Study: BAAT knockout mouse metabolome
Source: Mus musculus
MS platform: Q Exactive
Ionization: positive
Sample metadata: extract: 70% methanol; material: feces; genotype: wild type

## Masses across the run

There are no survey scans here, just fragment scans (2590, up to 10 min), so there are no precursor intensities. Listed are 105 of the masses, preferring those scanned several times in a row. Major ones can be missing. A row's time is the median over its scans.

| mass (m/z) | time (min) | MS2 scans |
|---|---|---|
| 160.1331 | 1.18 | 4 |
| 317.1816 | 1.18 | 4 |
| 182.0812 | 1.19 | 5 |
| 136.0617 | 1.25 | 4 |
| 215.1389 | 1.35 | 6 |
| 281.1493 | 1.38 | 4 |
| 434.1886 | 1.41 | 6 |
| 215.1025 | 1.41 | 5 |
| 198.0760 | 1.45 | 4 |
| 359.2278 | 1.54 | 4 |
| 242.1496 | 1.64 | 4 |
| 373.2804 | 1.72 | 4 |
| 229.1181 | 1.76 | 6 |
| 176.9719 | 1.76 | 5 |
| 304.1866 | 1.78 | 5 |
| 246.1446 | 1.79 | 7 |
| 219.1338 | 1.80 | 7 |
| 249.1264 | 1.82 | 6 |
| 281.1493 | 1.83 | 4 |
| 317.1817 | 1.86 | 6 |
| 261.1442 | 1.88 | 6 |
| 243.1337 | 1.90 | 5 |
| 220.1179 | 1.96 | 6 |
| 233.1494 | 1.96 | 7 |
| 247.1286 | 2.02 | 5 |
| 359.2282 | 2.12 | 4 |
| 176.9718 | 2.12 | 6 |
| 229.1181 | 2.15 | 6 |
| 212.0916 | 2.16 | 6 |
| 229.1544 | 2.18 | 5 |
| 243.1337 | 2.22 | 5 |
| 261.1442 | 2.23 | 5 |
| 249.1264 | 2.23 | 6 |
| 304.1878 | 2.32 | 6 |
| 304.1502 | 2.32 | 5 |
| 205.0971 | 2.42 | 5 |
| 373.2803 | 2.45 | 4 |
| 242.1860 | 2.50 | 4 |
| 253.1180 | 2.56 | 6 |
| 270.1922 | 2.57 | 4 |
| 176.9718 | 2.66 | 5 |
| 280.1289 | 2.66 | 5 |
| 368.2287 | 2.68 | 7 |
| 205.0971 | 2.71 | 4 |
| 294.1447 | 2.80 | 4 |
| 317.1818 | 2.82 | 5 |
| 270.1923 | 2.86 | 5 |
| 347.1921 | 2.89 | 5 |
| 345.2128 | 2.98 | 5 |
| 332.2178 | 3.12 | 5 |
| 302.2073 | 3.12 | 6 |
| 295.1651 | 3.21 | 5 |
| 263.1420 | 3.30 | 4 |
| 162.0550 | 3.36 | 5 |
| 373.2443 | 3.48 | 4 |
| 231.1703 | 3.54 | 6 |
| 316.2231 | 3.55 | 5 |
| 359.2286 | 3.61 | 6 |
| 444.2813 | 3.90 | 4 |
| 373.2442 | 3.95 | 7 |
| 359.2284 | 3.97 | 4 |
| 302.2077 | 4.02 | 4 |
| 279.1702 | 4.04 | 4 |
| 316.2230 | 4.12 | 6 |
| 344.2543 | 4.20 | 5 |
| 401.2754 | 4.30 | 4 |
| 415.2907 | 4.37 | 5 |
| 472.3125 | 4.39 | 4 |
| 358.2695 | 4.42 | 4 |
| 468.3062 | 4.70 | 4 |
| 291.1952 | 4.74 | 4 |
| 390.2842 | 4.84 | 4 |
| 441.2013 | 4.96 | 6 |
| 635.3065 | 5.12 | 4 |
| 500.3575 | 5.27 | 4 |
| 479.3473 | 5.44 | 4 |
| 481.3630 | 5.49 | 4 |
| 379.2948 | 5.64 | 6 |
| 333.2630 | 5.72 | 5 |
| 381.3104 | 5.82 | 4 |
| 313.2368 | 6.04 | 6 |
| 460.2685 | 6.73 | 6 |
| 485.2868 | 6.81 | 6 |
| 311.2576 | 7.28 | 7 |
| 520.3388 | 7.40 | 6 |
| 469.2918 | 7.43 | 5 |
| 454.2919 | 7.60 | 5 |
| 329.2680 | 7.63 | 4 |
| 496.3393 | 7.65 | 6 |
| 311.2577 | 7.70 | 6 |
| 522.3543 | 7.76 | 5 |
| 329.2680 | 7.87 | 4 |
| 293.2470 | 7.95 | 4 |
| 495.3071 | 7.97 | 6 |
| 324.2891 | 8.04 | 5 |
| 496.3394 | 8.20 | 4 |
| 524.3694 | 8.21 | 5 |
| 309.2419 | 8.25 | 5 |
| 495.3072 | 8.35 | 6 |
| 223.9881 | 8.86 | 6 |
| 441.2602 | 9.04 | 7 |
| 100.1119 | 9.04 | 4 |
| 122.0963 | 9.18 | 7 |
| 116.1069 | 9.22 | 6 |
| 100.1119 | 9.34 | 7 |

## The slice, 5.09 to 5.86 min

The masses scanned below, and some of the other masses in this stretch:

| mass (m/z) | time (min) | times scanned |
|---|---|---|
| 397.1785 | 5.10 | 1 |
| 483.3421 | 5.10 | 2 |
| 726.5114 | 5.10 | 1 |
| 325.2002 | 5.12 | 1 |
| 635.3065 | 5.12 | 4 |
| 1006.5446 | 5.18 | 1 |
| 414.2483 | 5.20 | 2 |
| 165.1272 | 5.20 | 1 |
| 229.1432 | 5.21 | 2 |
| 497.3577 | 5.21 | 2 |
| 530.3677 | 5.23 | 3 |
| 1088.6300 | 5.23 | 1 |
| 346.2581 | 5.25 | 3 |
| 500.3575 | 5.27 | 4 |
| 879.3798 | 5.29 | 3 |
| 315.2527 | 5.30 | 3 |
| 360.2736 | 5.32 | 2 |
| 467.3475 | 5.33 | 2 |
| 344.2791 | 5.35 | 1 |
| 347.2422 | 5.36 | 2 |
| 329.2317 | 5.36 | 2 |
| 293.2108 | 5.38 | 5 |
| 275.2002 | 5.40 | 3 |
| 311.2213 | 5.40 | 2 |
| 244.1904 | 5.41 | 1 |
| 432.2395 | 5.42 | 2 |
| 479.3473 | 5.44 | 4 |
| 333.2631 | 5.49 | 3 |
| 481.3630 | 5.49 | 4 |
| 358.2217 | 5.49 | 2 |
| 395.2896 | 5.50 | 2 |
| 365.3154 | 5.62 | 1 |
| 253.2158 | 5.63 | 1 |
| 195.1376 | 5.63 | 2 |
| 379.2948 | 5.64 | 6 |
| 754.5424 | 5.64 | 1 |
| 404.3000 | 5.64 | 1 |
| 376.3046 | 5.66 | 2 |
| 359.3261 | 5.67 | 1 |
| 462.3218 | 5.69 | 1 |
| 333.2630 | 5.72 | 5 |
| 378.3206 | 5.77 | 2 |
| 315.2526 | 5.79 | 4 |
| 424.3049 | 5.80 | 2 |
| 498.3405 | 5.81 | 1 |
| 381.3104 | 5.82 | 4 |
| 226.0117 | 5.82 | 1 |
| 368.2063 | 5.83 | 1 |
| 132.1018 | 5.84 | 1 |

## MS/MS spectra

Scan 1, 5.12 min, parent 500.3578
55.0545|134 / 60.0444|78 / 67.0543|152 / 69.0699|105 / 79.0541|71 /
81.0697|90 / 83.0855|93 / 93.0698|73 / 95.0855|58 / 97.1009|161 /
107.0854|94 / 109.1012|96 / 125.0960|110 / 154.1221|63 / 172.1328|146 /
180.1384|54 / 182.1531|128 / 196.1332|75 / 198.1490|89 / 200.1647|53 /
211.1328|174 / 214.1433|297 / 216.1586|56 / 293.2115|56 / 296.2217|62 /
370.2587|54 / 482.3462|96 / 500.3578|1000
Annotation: Fragments: 214.1433 C11H20NO3+, 211.1328 C12H19O3+, 97.1009 C7H13+, 67.0543 C5H7+. Ion formula probably C27H50NO7+. (p = 0.78)

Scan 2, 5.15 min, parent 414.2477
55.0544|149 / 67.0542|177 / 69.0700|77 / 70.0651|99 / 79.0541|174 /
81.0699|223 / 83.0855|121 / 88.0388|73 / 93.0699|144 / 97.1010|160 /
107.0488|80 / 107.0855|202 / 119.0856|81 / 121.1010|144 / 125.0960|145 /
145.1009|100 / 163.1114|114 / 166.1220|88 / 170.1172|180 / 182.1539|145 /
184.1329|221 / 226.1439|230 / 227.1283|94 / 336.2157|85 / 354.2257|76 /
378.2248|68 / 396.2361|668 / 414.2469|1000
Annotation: Assigned ions: 396.2361 C21H34NO6+, 226.1439 C12H20NO3+. Formula C21H35NO7 ([M+H]+), rings plus double bonds: 5. No structure assigned.

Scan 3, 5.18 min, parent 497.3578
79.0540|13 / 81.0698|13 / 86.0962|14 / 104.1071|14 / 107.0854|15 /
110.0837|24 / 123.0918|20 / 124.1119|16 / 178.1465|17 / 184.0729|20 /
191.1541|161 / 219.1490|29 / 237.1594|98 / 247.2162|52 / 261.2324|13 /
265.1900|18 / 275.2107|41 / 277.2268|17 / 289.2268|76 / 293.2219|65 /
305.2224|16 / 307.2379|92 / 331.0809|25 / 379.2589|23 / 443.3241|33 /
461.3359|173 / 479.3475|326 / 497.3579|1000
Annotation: Assigned ions: 479.3475 C27H47N2O5+, 461.3359 C27H45N2O4+, 191.1541 C12H19N2+. Ion formula probably C27H49N2O6+. (p = 0.77)

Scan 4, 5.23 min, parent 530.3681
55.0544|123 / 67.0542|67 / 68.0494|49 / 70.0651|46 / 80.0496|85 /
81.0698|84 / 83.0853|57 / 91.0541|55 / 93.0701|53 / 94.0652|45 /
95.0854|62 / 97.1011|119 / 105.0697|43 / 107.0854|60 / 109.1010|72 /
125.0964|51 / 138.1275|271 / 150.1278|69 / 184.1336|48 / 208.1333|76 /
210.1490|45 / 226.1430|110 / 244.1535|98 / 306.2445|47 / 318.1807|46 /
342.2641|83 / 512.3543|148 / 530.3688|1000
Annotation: Ion formula probably C28H52NO8+. This scan alone may not settle the call. (p = 0.82)

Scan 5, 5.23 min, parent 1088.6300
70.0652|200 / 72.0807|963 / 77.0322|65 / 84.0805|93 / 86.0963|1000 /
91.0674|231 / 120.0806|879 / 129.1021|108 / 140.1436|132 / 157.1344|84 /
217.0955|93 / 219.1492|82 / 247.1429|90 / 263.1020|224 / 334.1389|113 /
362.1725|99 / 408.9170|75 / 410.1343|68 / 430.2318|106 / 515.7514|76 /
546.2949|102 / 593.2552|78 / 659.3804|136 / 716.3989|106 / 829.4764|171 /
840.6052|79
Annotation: By mass alone: 140.1436 C9H18N+, 120.0806 C8H10N+, 86.0963 C5H12N+, 72.0807 C4H10N+, 70.0652 C4H8N+. Possible markers: 120.0806 (phenylalanine immonium), 86.0963 (leucine or isoleucine immonium), 70.0652 (proline immonium).

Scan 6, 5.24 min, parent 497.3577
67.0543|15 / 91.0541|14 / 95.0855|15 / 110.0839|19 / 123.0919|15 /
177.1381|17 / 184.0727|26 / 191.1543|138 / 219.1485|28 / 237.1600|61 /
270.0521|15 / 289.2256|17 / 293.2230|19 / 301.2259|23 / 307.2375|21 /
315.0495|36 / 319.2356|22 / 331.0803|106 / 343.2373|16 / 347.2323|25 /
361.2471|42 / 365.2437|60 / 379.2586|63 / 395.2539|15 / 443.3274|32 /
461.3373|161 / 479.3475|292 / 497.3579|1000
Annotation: Fragment formulas: 479.3475 C27H47N2O5+, 461.3373 C27H45N2O4+, 379.2586 C21H35N2O4+, 191.1543 C12H19N2+. Ion C27H49N2O6+, likely [M+H]+ of C27H48N2O6; structure open. (p = 0.74)

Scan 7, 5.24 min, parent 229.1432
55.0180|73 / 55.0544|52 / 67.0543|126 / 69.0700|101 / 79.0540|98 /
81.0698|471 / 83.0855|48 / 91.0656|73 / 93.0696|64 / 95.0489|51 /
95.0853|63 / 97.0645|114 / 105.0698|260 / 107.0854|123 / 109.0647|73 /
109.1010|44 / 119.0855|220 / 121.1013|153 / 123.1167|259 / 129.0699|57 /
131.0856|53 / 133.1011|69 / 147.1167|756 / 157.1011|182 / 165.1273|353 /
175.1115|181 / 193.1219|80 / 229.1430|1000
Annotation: Assigned product ions: 147.1167 C11H15+, 81.0698 C6H9+. FA 12:2;O2, C12H20O4, [M+H]+ (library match). The places of the oxygens and of any double bond are not determined.

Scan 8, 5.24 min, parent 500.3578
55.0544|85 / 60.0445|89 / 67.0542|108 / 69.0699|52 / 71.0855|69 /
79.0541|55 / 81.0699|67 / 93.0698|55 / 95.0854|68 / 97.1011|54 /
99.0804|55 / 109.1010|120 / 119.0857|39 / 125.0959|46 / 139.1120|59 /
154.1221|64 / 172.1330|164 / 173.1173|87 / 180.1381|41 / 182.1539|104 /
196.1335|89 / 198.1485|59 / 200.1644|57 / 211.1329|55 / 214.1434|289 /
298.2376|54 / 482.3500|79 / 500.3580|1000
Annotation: Fragment formulas: 214.1434 C11H20NO3+, 196.1335 C11H18NO2+, 182.1539 C11H20NO+, 172.1330 C9H18NO2+, 109.1010 C8H13+, 67.0542 C5H7+. Ion formula probably C27H50NO7+. (p = 0.78)

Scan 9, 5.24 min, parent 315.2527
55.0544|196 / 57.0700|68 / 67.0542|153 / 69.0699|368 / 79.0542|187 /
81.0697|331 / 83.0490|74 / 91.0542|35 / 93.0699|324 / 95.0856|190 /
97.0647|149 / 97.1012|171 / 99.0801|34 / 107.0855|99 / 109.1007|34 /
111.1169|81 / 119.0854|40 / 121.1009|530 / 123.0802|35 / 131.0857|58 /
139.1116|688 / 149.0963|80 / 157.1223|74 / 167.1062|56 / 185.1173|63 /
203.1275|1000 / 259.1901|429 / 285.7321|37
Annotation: Neutral losses: C4H8 (butene) to 259.1901. Level 2: Dibutyl sebacate | C18H34O4 | [M+H]+ | CCCCOC(=O)CCCCCCCCC(=O)OCCCC

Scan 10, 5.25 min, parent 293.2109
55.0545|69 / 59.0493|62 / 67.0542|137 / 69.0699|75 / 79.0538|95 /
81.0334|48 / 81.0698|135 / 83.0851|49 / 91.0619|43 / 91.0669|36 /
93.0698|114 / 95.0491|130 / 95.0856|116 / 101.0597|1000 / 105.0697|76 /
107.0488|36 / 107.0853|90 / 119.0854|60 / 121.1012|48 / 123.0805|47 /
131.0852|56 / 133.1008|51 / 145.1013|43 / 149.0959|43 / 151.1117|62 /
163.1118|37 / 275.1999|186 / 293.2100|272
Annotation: Fragment formulas: 275.1999 C18H27O2+, 101.0597 C5H9O2+. Composition C18H29O3+; not identified further. (p = 1.00)

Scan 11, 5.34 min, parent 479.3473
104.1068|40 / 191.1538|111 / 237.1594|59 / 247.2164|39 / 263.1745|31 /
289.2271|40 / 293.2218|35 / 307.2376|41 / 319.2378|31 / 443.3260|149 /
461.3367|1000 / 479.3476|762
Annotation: Fragment formulas: 461.3367 C27H45N2O4+, 443.3260 C27H43N2O3+. Composition C27H47N2O5+; not identified further. (p = 0.99)

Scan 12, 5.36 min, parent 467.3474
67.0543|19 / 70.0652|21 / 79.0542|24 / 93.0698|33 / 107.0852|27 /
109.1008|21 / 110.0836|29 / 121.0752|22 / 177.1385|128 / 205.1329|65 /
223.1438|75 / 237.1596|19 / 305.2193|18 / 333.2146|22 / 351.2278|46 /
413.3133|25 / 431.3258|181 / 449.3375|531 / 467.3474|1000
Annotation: Fragments: 449.3375 C26H45N2O4+, 431.3258 C26H43N2O3+, 351.2278 C19H31N2O4+, 223.1438 C12H19N2O2+, 205.1329 C12H17N2O+, 177.1385 C11H17N2+. Composition C26H47N2O5+; not identified further. (p = 0.99)

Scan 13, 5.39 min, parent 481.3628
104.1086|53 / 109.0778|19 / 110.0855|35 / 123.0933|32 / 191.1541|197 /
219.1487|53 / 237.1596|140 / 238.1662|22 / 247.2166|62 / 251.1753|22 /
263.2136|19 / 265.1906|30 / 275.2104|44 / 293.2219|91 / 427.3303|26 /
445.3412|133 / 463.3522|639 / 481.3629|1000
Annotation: Fragment formulas: 463.3522 C27H47N2O4+, 191.1541 C12H19N2+. Composition C27H49N2O5+; not identified further. (p = 0.98) Class: Fatty Acyls.

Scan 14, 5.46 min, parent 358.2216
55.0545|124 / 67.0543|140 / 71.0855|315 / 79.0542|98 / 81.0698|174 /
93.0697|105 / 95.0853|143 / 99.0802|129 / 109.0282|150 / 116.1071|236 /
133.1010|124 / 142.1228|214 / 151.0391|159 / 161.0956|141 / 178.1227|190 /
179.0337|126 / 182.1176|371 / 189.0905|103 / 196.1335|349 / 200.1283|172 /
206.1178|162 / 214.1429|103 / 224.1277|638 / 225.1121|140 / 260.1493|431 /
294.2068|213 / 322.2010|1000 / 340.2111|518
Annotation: Fragments: 340.2111 C18H30NO5+, 322.2010 C18H28NO4+, 260.1493 C12H22NO5+, 224.1277 C12H18NO3+, 196.1335 C11H18NO2+, 182.1176 C10H16NO2+. Ion C18H32NO6+, likely [M+H]+ of C18H31NO6; structure open. (p = 0.70)

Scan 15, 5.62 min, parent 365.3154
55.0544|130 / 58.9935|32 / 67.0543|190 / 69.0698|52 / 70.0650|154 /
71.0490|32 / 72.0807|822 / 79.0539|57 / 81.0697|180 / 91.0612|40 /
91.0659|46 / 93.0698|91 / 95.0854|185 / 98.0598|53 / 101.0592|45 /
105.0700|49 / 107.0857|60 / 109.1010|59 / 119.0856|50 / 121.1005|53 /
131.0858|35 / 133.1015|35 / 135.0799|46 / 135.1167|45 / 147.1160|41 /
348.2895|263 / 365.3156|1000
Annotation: Assigned ions: 348.2895 C22H38NO2+, 72.0807 C4H10N+. Composition C22H41N2O2+; not identified further. (p = 0.99)

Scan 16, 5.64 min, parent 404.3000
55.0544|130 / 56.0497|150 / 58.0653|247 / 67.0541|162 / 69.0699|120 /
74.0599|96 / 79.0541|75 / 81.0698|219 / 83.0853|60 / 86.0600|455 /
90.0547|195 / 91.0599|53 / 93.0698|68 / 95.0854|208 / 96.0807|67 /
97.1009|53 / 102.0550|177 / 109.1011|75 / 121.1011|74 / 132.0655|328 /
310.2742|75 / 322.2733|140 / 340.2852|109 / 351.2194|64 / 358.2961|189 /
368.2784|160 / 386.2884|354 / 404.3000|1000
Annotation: Ion formula probably C21H42NO6+. (p = 0.90)

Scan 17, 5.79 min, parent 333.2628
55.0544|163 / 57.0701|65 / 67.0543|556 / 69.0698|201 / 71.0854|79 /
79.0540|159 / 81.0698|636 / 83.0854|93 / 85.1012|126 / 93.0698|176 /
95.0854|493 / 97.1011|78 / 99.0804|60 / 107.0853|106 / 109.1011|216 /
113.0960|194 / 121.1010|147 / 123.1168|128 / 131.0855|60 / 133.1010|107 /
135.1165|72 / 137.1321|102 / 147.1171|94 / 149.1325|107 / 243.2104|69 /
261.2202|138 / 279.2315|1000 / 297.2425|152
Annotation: Fragment formulas: 279.2315 C18H31O2+, 81.0698 C6H9+. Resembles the [M+H]+ spectrum of FA 18:1;O2 (m/z 315.2530); the precursor differs by +H2O. Ion formula C18H37O5+. Suggests water added: a hydrated form, or a less dehydrated ion of the same compound. The link is tentative.

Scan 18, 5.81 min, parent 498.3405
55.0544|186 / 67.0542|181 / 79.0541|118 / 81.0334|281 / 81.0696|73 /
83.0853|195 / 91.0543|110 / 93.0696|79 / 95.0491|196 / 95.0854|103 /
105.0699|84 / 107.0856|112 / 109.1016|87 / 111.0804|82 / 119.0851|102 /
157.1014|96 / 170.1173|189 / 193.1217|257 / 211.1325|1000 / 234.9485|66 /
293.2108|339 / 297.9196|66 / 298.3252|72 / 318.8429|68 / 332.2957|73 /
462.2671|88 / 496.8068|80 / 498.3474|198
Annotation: By mass alone: 170.1173 C9H16NO2+, 95.0491 C6H7O+, 83.0853 C6H11+, 81.0334 C5H5O+, 55.0544 C4H7+. Tentative formulas, best first: C27H48NO7+ 0.30.

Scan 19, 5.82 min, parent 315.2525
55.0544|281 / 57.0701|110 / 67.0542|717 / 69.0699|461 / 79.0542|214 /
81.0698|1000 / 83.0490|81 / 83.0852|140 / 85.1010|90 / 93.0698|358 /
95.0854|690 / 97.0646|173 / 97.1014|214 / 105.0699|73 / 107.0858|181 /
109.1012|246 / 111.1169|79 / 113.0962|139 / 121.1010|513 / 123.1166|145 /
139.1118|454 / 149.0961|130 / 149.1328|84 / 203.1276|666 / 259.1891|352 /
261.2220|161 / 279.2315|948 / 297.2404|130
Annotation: Mass differences fit 2 H2O to 279.2315, 3 H2O to 261.2220, C4H8 to 259.1891. Fragment formulas: 279.2315 C18H31O2+, 95.0854 C7H11+, 81.0698 C6H9+, 67.0542 C5H7+. Tentatively the lipid FA 18:1;O2 (C18H34O4, [M+H]+). (p = 0.55)

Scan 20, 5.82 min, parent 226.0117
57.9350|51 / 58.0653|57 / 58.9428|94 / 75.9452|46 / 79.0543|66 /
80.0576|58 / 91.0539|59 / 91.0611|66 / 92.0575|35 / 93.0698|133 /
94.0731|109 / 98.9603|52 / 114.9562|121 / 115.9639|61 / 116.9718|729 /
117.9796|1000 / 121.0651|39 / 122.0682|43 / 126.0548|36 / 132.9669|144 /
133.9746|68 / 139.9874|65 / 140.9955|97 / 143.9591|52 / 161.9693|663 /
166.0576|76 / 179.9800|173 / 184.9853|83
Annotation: Likely inorganic or metal-containing ion. (p = 0.80)

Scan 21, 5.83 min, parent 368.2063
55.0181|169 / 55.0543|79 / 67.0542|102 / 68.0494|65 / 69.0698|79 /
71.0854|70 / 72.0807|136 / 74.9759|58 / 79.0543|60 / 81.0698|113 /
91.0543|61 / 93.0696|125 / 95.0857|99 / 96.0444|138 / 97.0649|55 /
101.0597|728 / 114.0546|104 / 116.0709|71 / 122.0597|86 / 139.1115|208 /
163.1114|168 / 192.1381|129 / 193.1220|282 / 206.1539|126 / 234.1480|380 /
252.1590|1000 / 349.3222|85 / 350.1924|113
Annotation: Fragments: 252.1590 C14H22NO3+, 234.1480 C14H20NO2+, 193.1220 C12H17O2+, 139.1115 C9H15O+, 101.0597 C5H9O2+, 55.0181 C3H3O+. Composition C19H30NO6+; not identified further. (p = 0.98)

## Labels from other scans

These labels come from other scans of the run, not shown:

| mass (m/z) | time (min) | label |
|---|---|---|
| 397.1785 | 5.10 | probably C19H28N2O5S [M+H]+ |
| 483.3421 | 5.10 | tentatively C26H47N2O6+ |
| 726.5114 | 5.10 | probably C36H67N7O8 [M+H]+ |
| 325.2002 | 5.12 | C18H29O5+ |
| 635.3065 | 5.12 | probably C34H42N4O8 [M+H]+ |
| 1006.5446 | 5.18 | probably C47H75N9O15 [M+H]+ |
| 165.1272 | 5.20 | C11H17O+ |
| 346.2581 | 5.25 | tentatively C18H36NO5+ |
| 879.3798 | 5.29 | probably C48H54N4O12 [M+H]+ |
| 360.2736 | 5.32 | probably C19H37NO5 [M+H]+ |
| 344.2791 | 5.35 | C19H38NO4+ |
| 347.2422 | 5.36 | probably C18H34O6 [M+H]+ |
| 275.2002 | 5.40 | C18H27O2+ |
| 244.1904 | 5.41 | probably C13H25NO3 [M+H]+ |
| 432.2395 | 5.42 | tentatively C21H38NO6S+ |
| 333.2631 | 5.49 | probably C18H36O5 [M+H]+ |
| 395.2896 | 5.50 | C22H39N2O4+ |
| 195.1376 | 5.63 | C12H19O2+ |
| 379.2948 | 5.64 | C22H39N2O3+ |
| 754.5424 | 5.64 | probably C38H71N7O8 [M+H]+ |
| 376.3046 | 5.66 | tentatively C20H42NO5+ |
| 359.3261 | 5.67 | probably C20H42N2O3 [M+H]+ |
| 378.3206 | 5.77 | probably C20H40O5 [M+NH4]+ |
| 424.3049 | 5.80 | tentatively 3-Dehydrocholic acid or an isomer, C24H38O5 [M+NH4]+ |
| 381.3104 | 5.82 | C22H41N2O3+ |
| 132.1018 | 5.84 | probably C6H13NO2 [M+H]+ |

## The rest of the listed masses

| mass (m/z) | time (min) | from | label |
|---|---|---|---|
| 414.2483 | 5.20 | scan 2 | probably C21H35NO7 [M+H]+ |
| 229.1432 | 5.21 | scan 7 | putatively FA 12:2;O2, C12H20O4 [M+H]+ |
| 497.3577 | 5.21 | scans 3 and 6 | probably C27H48N2O6 [M+H]+ |
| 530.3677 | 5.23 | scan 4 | tentatively C28H52NO8+ |
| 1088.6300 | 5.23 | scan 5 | no label |
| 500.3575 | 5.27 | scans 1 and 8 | tentatively C27H50NO7+ |
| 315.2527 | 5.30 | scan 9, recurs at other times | putatively Dibutyl sebacate, C18H34O4 [M+H]+, usually a lab contaminant (perhaps background, or a peak's tail) |
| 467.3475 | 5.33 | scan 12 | C26H47N2O5+ |
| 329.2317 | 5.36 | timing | probably [M+H-H2O]+ of the molecule that gives 347.2422 (C18H34O6) |
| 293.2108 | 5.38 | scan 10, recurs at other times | C18H29O3+ (perhaps background, or a peak's tail) |
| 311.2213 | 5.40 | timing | probably [M+H-2H2O]+ of the molecule that gives 347.2422 (C18H34O6) |
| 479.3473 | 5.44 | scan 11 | C27H47N2O5+ |
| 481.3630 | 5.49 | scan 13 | C27H49N2O5+ |
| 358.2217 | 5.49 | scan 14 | probably C18H31NO6 [M+H]+ |
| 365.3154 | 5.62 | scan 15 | C22H41N2O2+ |
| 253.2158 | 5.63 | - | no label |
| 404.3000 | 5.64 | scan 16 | tentatively C21H42NO6+ |
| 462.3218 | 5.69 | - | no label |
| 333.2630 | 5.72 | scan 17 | C18H37O5+ |
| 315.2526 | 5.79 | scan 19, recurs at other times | tentatively FA 18:1;O2, C18H34O4 [M+H]+ (perhaps background, or a peak's tail) |
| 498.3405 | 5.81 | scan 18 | no label |
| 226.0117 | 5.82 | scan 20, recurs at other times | probably an inorganic or metal-containing ion (perhaps background, or a peak's tail) |
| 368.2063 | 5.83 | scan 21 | C19H30NO6+ |

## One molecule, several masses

- At 5.36 min, 3 masses probably come from one molecule, C18H34O6: 347.2422 [M+H]+, 329.2317 [M+H-H2O]+ and 311.2213 [M+H-2H2O]+.